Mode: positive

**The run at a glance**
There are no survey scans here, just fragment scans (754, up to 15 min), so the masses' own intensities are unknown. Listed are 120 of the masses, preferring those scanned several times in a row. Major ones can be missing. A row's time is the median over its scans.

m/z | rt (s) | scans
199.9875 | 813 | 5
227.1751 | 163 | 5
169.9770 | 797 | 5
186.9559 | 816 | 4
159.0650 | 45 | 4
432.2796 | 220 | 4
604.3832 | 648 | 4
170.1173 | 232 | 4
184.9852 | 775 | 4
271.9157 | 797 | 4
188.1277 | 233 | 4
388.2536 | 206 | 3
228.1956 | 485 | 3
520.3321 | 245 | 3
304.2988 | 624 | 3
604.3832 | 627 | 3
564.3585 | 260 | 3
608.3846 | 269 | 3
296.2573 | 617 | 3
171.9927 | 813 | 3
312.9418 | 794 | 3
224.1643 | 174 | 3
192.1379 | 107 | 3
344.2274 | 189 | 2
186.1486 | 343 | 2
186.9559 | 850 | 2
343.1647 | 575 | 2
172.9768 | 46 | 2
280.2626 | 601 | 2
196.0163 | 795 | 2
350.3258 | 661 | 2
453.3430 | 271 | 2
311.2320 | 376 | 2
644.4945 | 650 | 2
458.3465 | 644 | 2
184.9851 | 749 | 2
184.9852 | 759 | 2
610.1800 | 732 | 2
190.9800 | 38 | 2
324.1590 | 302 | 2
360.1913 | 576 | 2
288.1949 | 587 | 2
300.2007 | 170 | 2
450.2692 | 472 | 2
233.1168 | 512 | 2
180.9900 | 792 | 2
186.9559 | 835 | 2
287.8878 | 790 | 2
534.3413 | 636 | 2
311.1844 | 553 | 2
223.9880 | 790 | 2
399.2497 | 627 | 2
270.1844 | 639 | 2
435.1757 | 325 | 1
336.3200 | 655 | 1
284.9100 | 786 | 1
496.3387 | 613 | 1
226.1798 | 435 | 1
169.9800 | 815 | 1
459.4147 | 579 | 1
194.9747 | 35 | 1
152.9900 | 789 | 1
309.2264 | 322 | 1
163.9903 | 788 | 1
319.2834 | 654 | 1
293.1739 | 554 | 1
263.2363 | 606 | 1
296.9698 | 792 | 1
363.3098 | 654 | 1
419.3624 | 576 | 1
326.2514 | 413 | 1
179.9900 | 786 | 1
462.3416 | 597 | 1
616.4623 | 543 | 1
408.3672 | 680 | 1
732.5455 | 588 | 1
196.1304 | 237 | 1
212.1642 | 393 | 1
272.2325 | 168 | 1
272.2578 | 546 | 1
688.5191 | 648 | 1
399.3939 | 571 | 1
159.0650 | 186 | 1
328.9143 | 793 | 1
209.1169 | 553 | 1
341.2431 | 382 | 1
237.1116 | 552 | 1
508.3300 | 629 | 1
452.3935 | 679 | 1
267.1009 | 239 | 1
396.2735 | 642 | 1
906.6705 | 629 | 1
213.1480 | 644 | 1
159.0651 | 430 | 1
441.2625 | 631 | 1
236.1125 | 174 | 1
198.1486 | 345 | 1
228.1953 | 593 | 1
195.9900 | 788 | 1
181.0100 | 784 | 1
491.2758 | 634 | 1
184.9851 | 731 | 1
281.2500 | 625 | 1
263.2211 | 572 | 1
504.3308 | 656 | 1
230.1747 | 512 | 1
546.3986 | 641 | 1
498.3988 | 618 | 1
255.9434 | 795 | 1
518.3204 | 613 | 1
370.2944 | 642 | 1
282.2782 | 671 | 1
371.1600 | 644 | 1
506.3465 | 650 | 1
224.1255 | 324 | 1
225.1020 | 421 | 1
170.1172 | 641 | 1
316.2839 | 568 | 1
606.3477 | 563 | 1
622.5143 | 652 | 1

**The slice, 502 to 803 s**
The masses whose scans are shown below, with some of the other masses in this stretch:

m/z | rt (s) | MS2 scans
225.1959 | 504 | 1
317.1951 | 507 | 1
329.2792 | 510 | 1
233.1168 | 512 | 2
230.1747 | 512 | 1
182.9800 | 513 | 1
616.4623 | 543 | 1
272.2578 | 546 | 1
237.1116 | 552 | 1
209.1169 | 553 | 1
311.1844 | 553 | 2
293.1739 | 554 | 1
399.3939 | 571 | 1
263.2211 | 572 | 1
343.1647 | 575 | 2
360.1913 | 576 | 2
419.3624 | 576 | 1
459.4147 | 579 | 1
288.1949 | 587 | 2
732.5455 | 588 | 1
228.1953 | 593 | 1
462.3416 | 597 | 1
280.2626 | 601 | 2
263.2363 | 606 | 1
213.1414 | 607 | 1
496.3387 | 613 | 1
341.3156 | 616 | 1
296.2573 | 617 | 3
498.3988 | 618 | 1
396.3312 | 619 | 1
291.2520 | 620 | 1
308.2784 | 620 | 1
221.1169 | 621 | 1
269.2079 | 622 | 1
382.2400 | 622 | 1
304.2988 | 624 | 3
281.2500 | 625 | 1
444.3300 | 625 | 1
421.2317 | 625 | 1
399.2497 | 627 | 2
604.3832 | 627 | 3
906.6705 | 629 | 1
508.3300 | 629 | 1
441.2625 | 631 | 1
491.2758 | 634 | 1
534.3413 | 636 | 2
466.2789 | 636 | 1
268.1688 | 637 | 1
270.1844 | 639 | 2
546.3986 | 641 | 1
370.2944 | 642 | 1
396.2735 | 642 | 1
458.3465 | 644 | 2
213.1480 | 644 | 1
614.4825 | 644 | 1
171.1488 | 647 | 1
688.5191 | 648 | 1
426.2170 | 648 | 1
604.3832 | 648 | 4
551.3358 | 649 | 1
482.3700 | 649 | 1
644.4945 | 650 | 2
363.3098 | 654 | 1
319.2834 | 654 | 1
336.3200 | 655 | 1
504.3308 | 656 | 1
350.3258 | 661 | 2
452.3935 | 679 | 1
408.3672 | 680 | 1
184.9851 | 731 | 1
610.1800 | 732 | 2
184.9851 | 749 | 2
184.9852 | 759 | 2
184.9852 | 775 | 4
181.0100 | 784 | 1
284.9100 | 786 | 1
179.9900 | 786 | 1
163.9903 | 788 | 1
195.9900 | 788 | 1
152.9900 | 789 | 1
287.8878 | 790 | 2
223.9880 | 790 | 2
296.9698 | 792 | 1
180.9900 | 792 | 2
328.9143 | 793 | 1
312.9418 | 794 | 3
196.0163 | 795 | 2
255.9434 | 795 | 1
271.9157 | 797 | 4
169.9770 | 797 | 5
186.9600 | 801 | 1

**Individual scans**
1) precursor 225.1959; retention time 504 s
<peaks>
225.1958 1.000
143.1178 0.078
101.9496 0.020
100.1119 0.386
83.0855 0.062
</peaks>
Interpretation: [M+H]+ of C13H24N2O: Dicyclohexylurea, O=C(NC1CCCCC1)NC1CCCCC1. Class: Organic carbonic acids and derivatives.
Peaks: 83.0855 C6H11+ | 100.1119 C6H14N+ | 143.1178 C7H15N2O+ | 225.1958 C13H25N2O+ (precursor)
Structure candidates for C13H24N2O [M+H]+, most likely first: Dicyclohexylurea, O=C(NC1CCCCC1)NC1CCCCC1 (0.98) | something else (0.02)

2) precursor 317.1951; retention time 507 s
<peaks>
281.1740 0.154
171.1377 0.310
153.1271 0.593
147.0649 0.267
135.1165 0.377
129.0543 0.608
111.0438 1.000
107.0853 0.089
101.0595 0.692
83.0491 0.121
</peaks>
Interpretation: C16H29O6+; most likely C16H28O6 as [M+H]+. No structure assigned.
Peaks: 83.0491 C5H7O+ | 101.0595 C5H9O2+ | 107.0853 C8H11+ | 111.0438 C6H7O2+ | 129.0543 C6H9O3+ | 135.1165 C10H15+ | 147.0649 C6H11O4+ | 153.1271 C10H17O+ | 171.1377 C10H19O2+ | 281.1740 C16H25O4+

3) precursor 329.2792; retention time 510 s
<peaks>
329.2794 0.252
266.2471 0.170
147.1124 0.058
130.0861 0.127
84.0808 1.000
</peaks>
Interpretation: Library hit: Lauroyl Lysine; C18H36N2O3; [M+H]+; C(CCCNC(=O)CCCCCCCCCCC)C(N)C(=O)O. The spectrum does not place double bonds or branches.
Peaks: 84.0808 C5H10N+ | 130.0861 C6H12NO2+ | 147.1124 C6H15N2O2+ | 266.2471 C17H32NO+ | 329.2794 C18H37N2O3+ (precursor)

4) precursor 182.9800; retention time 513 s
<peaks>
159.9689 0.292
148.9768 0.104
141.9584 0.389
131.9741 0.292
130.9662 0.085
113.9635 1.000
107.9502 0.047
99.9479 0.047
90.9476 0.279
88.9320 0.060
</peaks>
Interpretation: Likely inorganic or metal-containing ion.

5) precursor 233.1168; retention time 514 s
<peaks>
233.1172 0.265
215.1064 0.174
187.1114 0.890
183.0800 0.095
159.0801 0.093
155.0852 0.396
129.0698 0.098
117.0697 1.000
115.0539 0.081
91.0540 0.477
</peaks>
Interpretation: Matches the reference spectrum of Dihydrokavain. Formula C14H16O3, ion [M+H]+, structure COC1=CC(=O)OC(CCc2ccccc2)C1. Isomers are not excluded. Belongs to Kavalactones.
Peaks: 91.0540 C7H7+ benzyl/tropylium | 115.0539 C9H7+ | 117.0697 C9H9+ | 129.0698 C10H9+ | 155.0852 C12H11+ | 159.0801 C11H11O+ | 183.0800 C13H11O+ | 187.1114 C13H15O+ | 215.1064 C14H15O2+ | 233.1172 C14H17O3+ (precursor)

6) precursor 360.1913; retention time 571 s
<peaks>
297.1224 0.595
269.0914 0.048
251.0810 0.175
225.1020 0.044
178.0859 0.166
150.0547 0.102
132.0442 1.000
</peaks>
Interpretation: C19H26N3O4+; most likely C19H22N2O4 as [M+NH4]+. No structure assigned.
Peaks: 132.0442 C8H6NO+ | 150.0547 C8H8NO2+ | 178.0859 C10H12NO2+ | 225.1020 C14H13N2O+ | 297.1224 C17H17N2O3+
Structure candidates for C19H22N2O4 [M+NH4]+, most likely first: CCOC(=O)Nc1ccccc1Cc1ccccc1NC(=O)OCC (0.44) | CCOC(=O)Nc1ccc(Cc2ccc(NC(=O)OCC)cc2)cc1 (0.20) | something else (0.36)

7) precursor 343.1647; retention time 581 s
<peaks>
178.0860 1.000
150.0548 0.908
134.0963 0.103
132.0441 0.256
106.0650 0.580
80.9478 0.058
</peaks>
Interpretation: Comes out with scan 6, and together they fit one molecule, C19H22N2O4, as [M+NH4]+ there and [M+H]+ here. So this ion is probably C19H23N2O4+.
Peaks: 106.0650 C7H8N+ | 132.0441 C8H6NO+ | 134.0963 C9H12N+ | 150.0548 C8H8NO2+ | 178.0860 C10H12NO2+
Structure candidates for C19H22N2O4 [M+H]+, most likely first: CCOC(=O)Nc1ccc(Cc2ccc(NC(=O)OCC)cc2)cc1 (0.44) | CCOC(=O)c1ccc(NCNc2ccc(C(=O)OCC)cc2)cc1 (0.11) | something else (0.45)

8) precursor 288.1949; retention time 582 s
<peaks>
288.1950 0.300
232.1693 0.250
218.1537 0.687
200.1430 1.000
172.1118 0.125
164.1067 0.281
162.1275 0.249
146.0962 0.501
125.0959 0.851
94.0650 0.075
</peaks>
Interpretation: Ion formula C18H26NO2+; adduct and structure open.
Peaks: 94.0650 C6H8N+ | 125.0959 C8H13O+ | 146.0962 C10H12N+ | 162.1275 C11H16N+ | 164.1067 C10H14NO+ | 172.1118 C12H14N+ | 200.1430 C14H18N+ | 218.1537 C14H20NO+ | 232.1693 C15H22NO+ | 288.1950 C18H26NO2+ (precursor)

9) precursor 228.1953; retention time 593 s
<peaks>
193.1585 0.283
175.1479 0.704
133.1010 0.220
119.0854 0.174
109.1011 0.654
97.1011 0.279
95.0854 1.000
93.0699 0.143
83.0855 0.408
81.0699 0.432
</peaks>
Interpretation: Ion formula C13H26NO2+; adduct and structure open. Class: Fatty Acyls.
Peaks: 81.0699 C6H9+ | 83.0855 C6H11+ | 93.0699 C7H9+ | 95.0854 C7H11+ | 97.1011 C7H13+ | 109.1011 C8H13+ | 119.0854 C9H11+ | 133.1010 C10H13+ | 175.1479 C13H19+ | 193.1585 C13H21O+

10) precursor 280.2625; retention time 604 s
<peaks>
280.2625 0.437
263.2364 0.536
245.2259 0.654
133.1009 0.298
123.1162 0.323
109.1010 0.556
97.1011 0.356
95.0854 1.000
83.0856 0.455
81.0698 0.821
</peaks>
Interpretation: Ion formula C18H34NO+; adduct and structure open.
Peaks: 81.0698 C6H9+ | 83.0856 C6H11+ | 95.0854 C7H11+ | 97.1011 C7H13+ | 109.1010 C8H13+ | 123.1162 C9H15+ | 133.1009 C10H13+ | 245.2259 C18H29+ | 263.2364 C18H31O+ | 280.2625 C18H34NO+ (precursor)

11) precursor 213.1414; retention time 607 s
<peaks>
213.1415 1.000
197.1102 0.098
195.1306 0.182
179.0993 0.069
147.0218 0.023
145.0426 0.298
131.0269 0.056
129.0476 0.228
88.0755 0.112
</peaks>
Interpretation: Precursor loses H2O to 195.1306.

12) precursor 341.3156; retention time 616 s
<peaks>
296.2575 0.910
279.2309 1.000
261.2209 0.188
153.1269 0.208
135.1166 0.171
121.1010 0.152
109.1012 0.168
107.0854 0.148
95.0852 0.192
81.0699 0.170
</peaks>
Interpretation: Precursor loses C2H7N to 296.2575. Tentative formulas, best first: C20H41N2O2+ 0.39.

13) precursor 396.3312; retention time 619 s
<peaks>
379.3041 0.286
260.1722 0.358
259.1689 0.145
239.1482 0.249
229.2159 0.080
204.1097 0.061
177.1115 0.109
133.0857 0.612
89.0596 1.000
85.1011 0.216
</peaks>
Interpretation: C20H46NO6+; most likely C20H42O6 as [M+NH4]+. No structure assigned. Class: Organooxygen compounds.
Peaks: 85.1011 C6H13+ | 89.0596 C4H9O2+ | 133.0857 C6H13O3+ | 177.1115 C8H17O4+ | 239.1482 C10H23O6+ | 379.3041 C20H43O6+
Structure candidates for C20H42O6 [M+NH4]+, most likely first: 2-[2-[2-[2-(2-decoxyethoxy)ethoxy]ethoxy]ethoxy]ethanol, CCCCCCCCCCOCCOCCOCCOCCOCCO (0.52) | CCCCC(C)CCCCOCCOCCOCCOCCOCCO (0.06) | CCCCCCC(C)CCOCCOCCOCCOCCOCCO (0.05) | CC(C)CCCCCCCOCCOCCOCCOCCOCCO (0.04) | CCCCCC(C)CCCOCCOCCOCCOCCOCCO (0.04) | something else (0.29)

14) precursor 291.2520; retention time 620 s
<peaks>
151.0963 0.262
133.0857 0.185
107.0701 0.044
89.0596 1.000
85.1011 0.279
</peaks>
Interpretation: Ion formula C16H35O4+; adduct and structure open. Class: Organooxygen compounds.
Peaks: 85.1011 C6H13+ | 107.0701 C4H11O3+ | 151.0963 C6H15O4+

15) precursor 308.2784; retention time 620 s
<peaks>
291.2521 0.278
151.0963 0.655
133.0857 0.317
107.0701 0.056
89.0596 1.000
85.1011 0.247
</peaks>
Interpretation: [M+NH4]+ of C16H34O4; a weak lead is 2-[2-(2-decoxyethoxy)ethoxy]ethanol, CCCCCCCCCCOCCOCCOCCO or something close to it. Class: Organooxygen compounds.
Peaks: 85.1011 C6H13+ | 107.0701 C4H11O3+ | 151.0963 C6H15O4+ | 291.2521 C16H35O4+

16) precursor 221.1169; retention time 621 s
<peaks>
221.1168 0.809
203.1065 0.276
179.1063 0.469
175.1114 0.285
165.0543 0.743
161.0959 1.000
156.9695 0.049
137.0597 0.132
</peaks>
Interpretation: C13H17O3+; most likely C13H16O3 as [M+H]+. No structure assigned.
Peaks: 137.0597 C8H9O2+ | 161.0959 C11H13O+ | 165.0543 C9H9O3+ | 175.1114 C12H15O+ | 179.1063 C11H15O2+ | 203.1065 C13H15O2+ | 221.1168 C13H17O3+ (precursor)
Structure candidates for C13H16O3 [M+H]+, most likely first: CC(=O)C=CC12OC1(C)C=CC(=O)C2(C)C (0.15) | 7-tert-butyl-1-oxaspiro[4.5]deca-6,9-diene-2,8-dione, CC(C)(C)C1=CC2(C=CC1=O)CCC(=O)O2 (0.05) | something else (0.80)

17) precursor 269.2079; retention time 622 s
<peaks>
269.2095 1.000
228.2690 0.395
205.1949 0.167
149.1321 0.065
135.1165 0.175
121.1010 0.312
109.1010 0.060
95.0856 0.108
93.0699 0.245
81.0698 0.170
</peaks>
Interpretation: C14H30NaO3+; most likely C14H30O3 as [M+Na]+. No structure assigned. This ion alone may not settle the call.
Peaks: 81.0698 C6H9+ | 93.0699 C7H9+ | 95.0856 C7H11+ | 109.1010 C8H13+ | 121.1010 C9H13+ | 135.1165 C10H15+ | 149.1321 C11H17+ | 269.2095 C14H30NaO3+ (precursor)

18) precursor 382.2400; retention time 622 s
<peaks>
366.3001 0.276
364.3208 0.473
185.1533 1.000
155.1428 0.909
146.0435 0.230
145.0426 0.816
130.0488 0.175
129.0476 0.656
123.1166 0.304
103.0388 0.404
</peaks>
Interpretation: Unassigned.

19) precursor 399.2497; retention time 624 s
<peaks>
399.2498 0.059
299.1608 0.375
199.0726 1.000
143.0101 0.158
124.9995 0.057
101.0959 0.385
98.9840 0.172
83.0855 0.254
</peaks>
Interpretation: [M+H]+, C18H39O7P, CCCCOCCOP(=O)(OCCOCCCC)OCCOCCCC, Tri(butoxyethyl)phosphate [level 2]. Compound class: Organic acids and derivatives / Organic phosphoric acids and derivatives.
Peaks: 83.0855 C6H11+ | 98.9840 H4O4P+ | 101.0959 C6H13O+ | 124.9995 C2H6O4P+ | 143.0101 C2H8O5P+ | 199.0726 C6H16O5P+ | 299.1608 C12H28O6P+ | 399.2498 C18H40O7P+ (precursor)

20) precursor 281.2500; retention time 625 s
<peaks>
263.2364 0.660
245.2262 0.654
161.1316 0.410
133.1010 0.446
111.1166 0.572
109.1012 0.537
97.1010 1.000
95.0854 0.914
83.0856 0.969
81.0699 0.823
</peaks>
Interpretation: Unknown.

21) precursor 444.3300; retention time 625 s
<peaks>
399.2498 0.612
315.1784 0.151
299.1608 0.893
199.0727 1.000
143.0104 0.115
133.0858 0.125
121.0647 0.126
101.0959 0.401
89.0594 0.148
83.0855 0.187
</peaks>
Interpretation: C24H46NO6+; most likely C24H42O6 as [M+NH4]+. No structure assigned. Some main peaks are unassigned, so the spectrum may be mixed.

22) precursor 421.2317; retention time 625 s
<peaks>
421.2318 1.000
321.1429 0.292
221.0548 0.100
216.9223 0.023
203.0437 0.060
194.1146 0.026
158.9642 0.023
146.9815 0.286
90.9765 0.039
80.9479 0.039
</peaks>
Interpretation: Comes out with scan 19, and together they fit one molecule, C18H39O7P, as [M+H]+ there and [M+Na]+ here. That would make the ion C18H39NaO7P+.
Peaks: 146.9815 C2H5NaO4P+ | 203.0437 C6H13NaO4P+ | 221.0548 C6H15NaO5P+ | 321.1429 C12H27NaO6P+ | 421.2318 C18H39NaO7P+ (precursor)
Structure candidates for C18H39O7P [M+Na]+, most likely first: Tri(butoxyethyl)phosphate, CCCCOCCOP(=O)(OCCOCCCC)OCCOCCCC (0.17) | something else (0.83)

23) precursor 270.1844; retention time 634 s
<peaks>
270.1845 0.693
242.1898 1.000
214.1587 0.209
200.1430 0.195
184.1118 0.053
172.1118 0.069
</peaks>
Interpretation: C18H24NO+; most likely C18H23NO as [M+H]+. No structure assigned.
Peaks: 172.1118 C12H14N+ | 184.1118 C13H14N+ | 200.1430 C14H18N+ | 214.1587 C15H20N+ | 242.1898 C17H24N+ | 270.1845 C18H24NO+ (precursor)

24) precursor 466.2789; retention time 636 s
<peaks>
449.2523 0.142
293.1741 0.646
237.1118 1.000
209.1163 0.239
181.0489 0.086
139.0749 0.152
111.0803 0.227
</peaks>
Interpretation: C25H40NO7+; most likely C25H36O7 as [M+NH4]+. No structure assigned.
Peaks: 111.0803 C7H11O+ | 139.0749 C8H11O2+ | 181.0489 C9H9O4+ | 209.1163 C12H17O3+ | 237.1118 C13H17O4+ | 293.1741 C17H25O4+ | 449.2523 C25H37O7+

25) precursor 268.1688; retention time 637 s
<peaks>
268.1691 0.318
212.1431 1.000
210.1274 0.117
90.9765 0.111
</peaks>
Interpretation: Ion formula C18H22NO+; adduct and structure open.
Peaks: 210.1274 C15H16N+ | 212.1431 C15H18N+ | 268.1691 C18H22NO+ (precursor)

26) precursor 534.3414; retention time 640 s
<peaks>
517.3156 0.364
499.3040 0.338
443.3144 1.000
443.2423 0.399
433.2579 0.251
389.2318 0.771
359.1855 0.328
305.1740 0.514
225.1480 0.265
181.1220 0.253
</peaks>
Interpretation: C30H48NO7+; most likely C30H44O7 as [M+NH4]+. No structure assigned.
Peaks: 181.1220 C11H17O2+ | 225.1480 C13H21O3+ | 305.1740 C18H25O4+ | 359.1855 C21H27O5+ | 389.2318 C23H33O5+ | 433.2579 C25H37O6+ | 443.3144 C28H43O4+ | 499.3040 C30H43O6+ | 517.3156 C30H45O7+

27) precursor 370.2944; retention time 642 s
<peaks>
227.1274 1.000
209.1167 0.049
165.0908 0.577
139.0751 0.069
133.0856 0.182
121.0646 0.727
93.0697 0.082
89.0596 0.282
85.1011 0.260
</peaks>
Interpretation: C21H40NO4+; most likely C21H36O4 as [M+NH4]+. No structure assigned. Class: Phenol ethers.
Peaks: 85.1011 C6H13+ | 93.0697 C7H9+ | 121.0646 C8H9O+ | 139.0751 C8H11O2+ | 165.0908 C10H13O2+ | 227.1274 C12H19O4+
Structure candidates for C21H36O4 [M+NH4]+, most likely first: CCCCCCC(C)(C)c1ccc(OCCOCCOCCO)cc1 (0.29) | something else (0.71)

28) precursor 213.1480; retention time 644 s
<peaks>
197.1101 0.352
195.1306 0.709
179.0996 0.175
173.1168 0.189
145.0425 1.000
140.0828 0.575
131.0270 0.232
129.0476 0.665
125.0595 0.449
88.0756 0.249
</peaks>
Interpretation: Unassigned.

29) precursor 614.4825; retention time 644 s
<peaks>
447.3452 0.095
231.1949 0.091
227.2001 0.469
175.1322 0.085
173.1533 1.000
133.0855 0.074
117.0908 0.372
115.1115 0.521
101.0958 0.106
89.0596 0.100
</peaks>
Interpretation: C31H68NO10+; most likely C31H64O10 as [M+NH4]+. No structure assigned. Class: Organooxygen compounds.
Peaks: 89.0596 C4H9O2+ | 101.0958 C6H13O+ | 115.1115 C7H15O+ | 117.0908 C6H13O2+ | 133.0855 C6H13O3+ | 173.1533 C10H21O2+ | 175.1322 C9H19O3+ | 227.2001 C14H27O2+ | 231.1949 C13H27O3+
Structure candidates for C31H64O10 [M+NH4]+, most likely first: CCCCOCC(C)OCC(C)OCC(C)OCC(C)OCC(C)OCC(C)OCC(C)OCC(C)OCC(C)O (0.43) | CCCCOC(C)COC(C)COC(C)COC(C)COC(C)COC(C)COC(C)COC(C)COC(C)CO (0.14) | something else (0.43)

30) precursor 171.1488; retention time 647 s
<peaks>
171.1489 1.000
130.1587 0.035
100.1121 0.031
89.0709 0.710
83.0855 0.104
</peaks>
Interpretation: Ion formula C9H19N2O+; adduct and structure open.
Peaks: 83.0855 C6H11+ | 89.0709 C3H9N2O+ | 100.1121 C6H14N+ | 171.1489 C9H19N2O+ (precursor)

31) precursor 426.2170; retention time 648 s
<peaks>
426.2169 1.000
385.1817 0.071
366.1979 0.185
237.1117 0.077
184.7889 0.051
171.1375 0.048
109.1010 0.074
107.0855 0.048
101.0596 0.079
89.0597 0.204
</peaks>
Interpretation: C20H34NaO8+; most likely C20H34O8 as [M+Na]+. No structure assigned. What was isolated is the M+1 isotope of that ion.

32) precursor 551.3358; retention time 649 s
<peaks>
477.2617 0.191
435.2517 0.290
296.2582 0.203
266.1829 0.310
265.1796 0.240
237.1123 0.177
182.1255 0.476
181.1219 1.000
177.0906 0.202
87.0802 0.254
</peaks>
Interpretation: Unknown.

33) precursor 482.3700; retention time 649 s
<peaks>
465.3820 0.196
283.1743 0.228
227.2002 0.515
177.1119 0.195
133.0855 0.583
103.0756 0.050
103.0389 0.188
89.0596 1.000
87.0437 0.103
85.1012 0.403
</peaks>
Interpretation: C24H52NO8+; most likely C24H48O8 as [M+NH4]+. No structure assigned.
Peaks: 85.1012 C6H13+ | 87.0437 C4H7O2+ | 89.0596 C4H9O2+ | 103.0389 C4H7O3+ | 103.0756 C5H11O2+ | 133.0855 C6H13O3+ | 177.1119 C8H17O4+ | 227.2002 C14H27O2+ | 283.1743 C12H27O7+
Structure candidates for C24H48O8 [M+NH4]+, most likely first: 3,6,9,12,15,18-Hexaoxatriacontanoic acid, CCCCCCCCCCCCOCCOCCOCCOCCOCCOCC(=O)O (0.24) | something else (0.76)

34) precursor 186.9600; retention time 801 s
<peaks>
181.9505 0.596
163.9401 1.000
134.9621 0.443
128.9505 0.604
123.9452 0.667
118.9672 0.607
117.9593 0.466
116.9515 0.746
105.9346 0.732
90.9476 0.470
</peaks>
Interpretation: Likely inorganic or metal-containing ion.

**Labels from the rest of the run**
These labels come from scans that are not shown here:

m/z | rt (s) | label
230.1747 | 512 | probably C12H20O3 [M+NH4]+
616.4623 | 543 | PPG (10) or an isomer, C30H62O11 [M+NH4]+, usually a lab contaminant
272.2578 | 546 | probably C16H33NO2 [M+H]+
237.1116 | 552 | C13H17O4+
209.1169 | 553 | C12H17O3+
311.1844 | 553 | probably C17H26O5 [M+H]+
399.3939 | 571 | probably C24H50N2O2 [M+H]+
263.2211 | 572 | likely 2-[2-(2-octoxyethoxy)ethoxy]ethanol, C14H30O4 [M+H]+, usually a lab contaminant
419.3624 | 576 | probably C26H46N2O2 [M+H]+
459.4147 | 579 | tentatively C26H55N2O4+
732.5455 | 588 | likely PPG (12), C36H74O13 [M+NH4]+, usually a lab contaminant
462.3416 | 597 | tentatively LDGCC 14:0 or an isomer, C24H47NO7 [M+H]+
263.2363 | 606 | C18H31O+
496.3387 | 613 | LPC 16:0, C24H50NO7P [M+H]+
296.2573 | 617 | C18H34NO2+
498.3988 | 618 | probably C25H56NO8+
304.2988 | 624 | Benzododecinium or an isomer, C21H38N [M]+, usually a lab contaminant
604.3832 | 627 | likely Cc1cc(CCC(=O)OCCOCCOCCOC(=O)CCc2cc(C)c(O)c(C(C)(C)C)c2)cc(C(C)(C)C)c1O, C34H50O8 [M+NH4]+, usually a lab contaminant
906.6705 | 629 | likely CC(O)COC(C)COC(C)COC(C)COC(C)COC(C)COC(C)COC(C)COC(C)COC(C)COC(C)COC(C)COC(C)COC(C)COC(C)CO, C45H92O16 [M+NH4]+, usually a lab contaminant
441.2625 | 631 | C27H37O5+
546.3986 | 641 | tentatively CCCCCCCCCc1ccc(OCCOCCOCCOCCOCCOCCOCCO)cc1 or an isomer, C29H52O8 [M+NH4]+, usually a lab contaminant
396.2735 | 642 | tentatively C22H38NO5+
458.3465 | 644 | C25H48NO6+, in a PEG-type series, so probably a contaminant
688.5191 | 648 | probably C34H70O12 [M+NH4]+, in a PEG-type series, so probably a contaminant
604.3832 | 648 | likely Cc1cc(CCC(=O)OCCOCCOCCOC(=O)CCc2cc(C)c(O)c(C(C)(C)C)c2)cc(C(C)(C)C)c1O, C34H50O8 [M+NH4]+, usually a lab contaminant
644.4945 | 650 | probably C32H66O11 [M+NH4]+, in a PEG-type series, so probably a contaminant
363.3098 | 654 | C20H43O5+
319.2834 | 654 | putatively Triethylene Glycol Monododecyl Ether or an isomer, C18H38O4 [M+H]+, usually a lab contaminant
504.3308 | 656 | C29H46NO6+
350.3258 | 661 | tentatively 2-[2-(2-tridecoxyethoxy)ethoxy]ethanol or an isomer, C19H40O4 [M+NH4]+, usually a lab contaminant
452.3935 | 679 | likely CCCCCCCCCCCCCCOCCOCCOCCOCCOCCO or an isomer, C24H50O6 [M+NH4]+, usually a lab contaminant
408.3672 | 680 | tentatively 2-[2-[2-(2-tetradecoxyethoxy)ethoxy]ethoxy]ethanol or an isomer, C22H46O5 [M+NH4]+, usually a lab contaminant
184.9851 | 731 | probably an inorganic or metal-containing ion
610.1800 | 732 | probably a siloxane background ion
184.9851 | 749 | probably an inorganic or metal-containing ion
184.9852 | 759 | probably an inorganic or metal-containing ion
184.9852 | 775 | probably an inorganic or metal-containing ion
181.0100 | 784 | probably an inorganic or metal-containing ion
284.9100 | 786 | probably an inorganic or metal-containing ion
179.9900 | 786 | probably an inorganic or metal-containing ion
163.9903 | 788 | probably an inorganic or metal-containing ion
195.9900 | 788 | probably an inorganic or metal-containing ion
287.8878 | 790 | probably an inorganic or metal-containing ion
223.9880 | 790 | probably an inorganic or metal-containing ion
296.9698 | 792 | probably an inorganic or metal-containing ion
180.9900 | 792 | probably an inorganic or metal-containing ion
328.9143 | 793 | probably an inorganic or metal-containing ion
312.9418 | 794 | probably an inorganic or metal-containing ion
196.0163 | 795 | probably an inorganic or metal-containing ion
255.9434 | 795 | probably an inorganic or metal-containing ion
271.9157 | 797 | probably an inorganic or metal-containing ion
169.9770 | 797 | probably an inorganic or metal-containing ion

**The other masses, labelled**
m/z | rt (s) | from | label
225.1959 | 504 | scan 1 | Dicyclohexylurea, C13H24N2O [M+H]+, usually a lab contaminant
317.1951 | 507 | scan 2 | probably C16H28O6 [M+H]+
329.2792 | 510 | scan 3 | putatively Lauroyl Lysine or an isomer, C18H36N2O3 [M+H]+
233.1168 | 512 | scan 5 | putatively Dihydrokavain, C14H16O3 [M+H]+
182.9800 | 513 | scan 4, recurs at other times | probably an inorganic or metal-containing ion (perhaps background, or a peak's tail)
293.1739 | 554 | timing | probably [M+H-H2O]+ of the molecule that gives 311.1844 (C17H26O5)
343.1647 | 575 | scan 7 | probably C19H22N2O4 [M+H]+
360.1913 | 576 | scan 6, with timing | probably [M+NH4]+ of the molecule that gives 343.1647 (C19H22N2O4)
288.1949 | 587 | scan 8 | C18H26NO2+
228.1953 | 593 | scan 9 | C13H26NO2+
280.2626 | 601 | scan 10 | C18H34NO+
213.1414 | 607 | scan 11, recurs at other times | unlabelled (perhaps background, or a peak's tail)
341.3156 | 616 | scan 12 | unlabelled
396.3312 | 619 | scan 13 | probably C20H42O6 [M+NH4]+
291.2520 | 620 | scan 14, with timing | probably [M+H]+ of the molecule that gives 308.2784 (tentatively 2-[2-(2-decoxyethoxy)ethoxy]ethanol or an isomer), usually a lab contaminant
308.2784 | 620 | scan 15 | tentatively 2-[2-(2-decoxyethoxy)ethoxy]ethanol or an isomer, C16H34O4 [M+NH4]+, usually a lab contaminant
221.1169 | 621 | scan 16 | probably C13H16O3 [M+H]+
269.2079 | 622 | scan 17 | probably C14H30O3 [M+Na]+
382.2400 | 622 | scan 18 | unlabelled
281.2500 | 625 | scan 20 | unlabelled
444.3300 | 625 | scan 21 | probably C24H42O6 [M+NH4]+ (the spectrum may be mixed)
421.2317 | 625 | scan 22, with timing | probably [M+Na]+ of the molecule that gives 399.2497 (putatively Tri(butoxyethyl)phosphate), usually a lab contaminant
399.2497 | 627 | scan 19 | putatively Tri(butoxyethyl)phosphate, C18H39O7P [M+H]+, usually a lab contaminant
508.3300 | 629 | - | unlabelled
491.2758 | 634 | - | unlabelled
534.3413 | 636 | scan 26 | probably C30H44O7 [M+NH4]+
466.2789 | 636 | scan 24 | probably C25H36O7 [M+NH4]+
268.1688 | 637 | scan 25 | C18H22NO+
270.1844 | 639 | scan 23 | probably C18H23NO [M+H]+
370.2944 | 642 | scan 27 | probably C21H36O4 [M+NH4]+, in a PEG-type series, so probably a contaminant
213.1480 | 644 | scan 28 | unlabelled
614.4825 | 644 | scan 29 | probably C31H64O10 [M+NH4]+
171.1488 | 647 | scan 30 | C9H19N2O+
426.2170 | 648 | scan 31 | perhaps an isotope peak of C20H34NaO8+
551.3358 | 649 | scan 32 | unlabelled
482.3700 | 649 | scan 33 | probably C24H48O8 [M+NH4]+
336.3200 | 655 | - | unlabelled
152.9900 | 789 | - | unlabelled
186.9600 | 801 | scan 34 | probably an inorganic or metal-containing ion

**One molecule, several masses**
- At 553 s, 2 masses probably come from one molecule, C17H26O5: 311.1844 [M+H]+ and 293.1739 [M+H-H2O]+.
- At 575 s, 2 masses probably come from one molecule, C19H22N2O4: 343.1647 [M+H]+ and 360.1913 [M+NH4]+.
- At 620 s, 2 masses probably come from one molecule, tentatively 2-[2-(2-decoxyethoxy)ethoxy]ethanol or an isomer (C16H34O4), usually a lab contaminant: 308.2784 [M+NH4]+ and 291.2520 [M+H]+.
- At 627 s, 2 masses probably come from one molecule, putatively Tri(butoxyethyl)phosphate (C18H39O7P), usually a lab contaminant: 399.2497 [M+H]+ and 421.2317 [M+Na]+.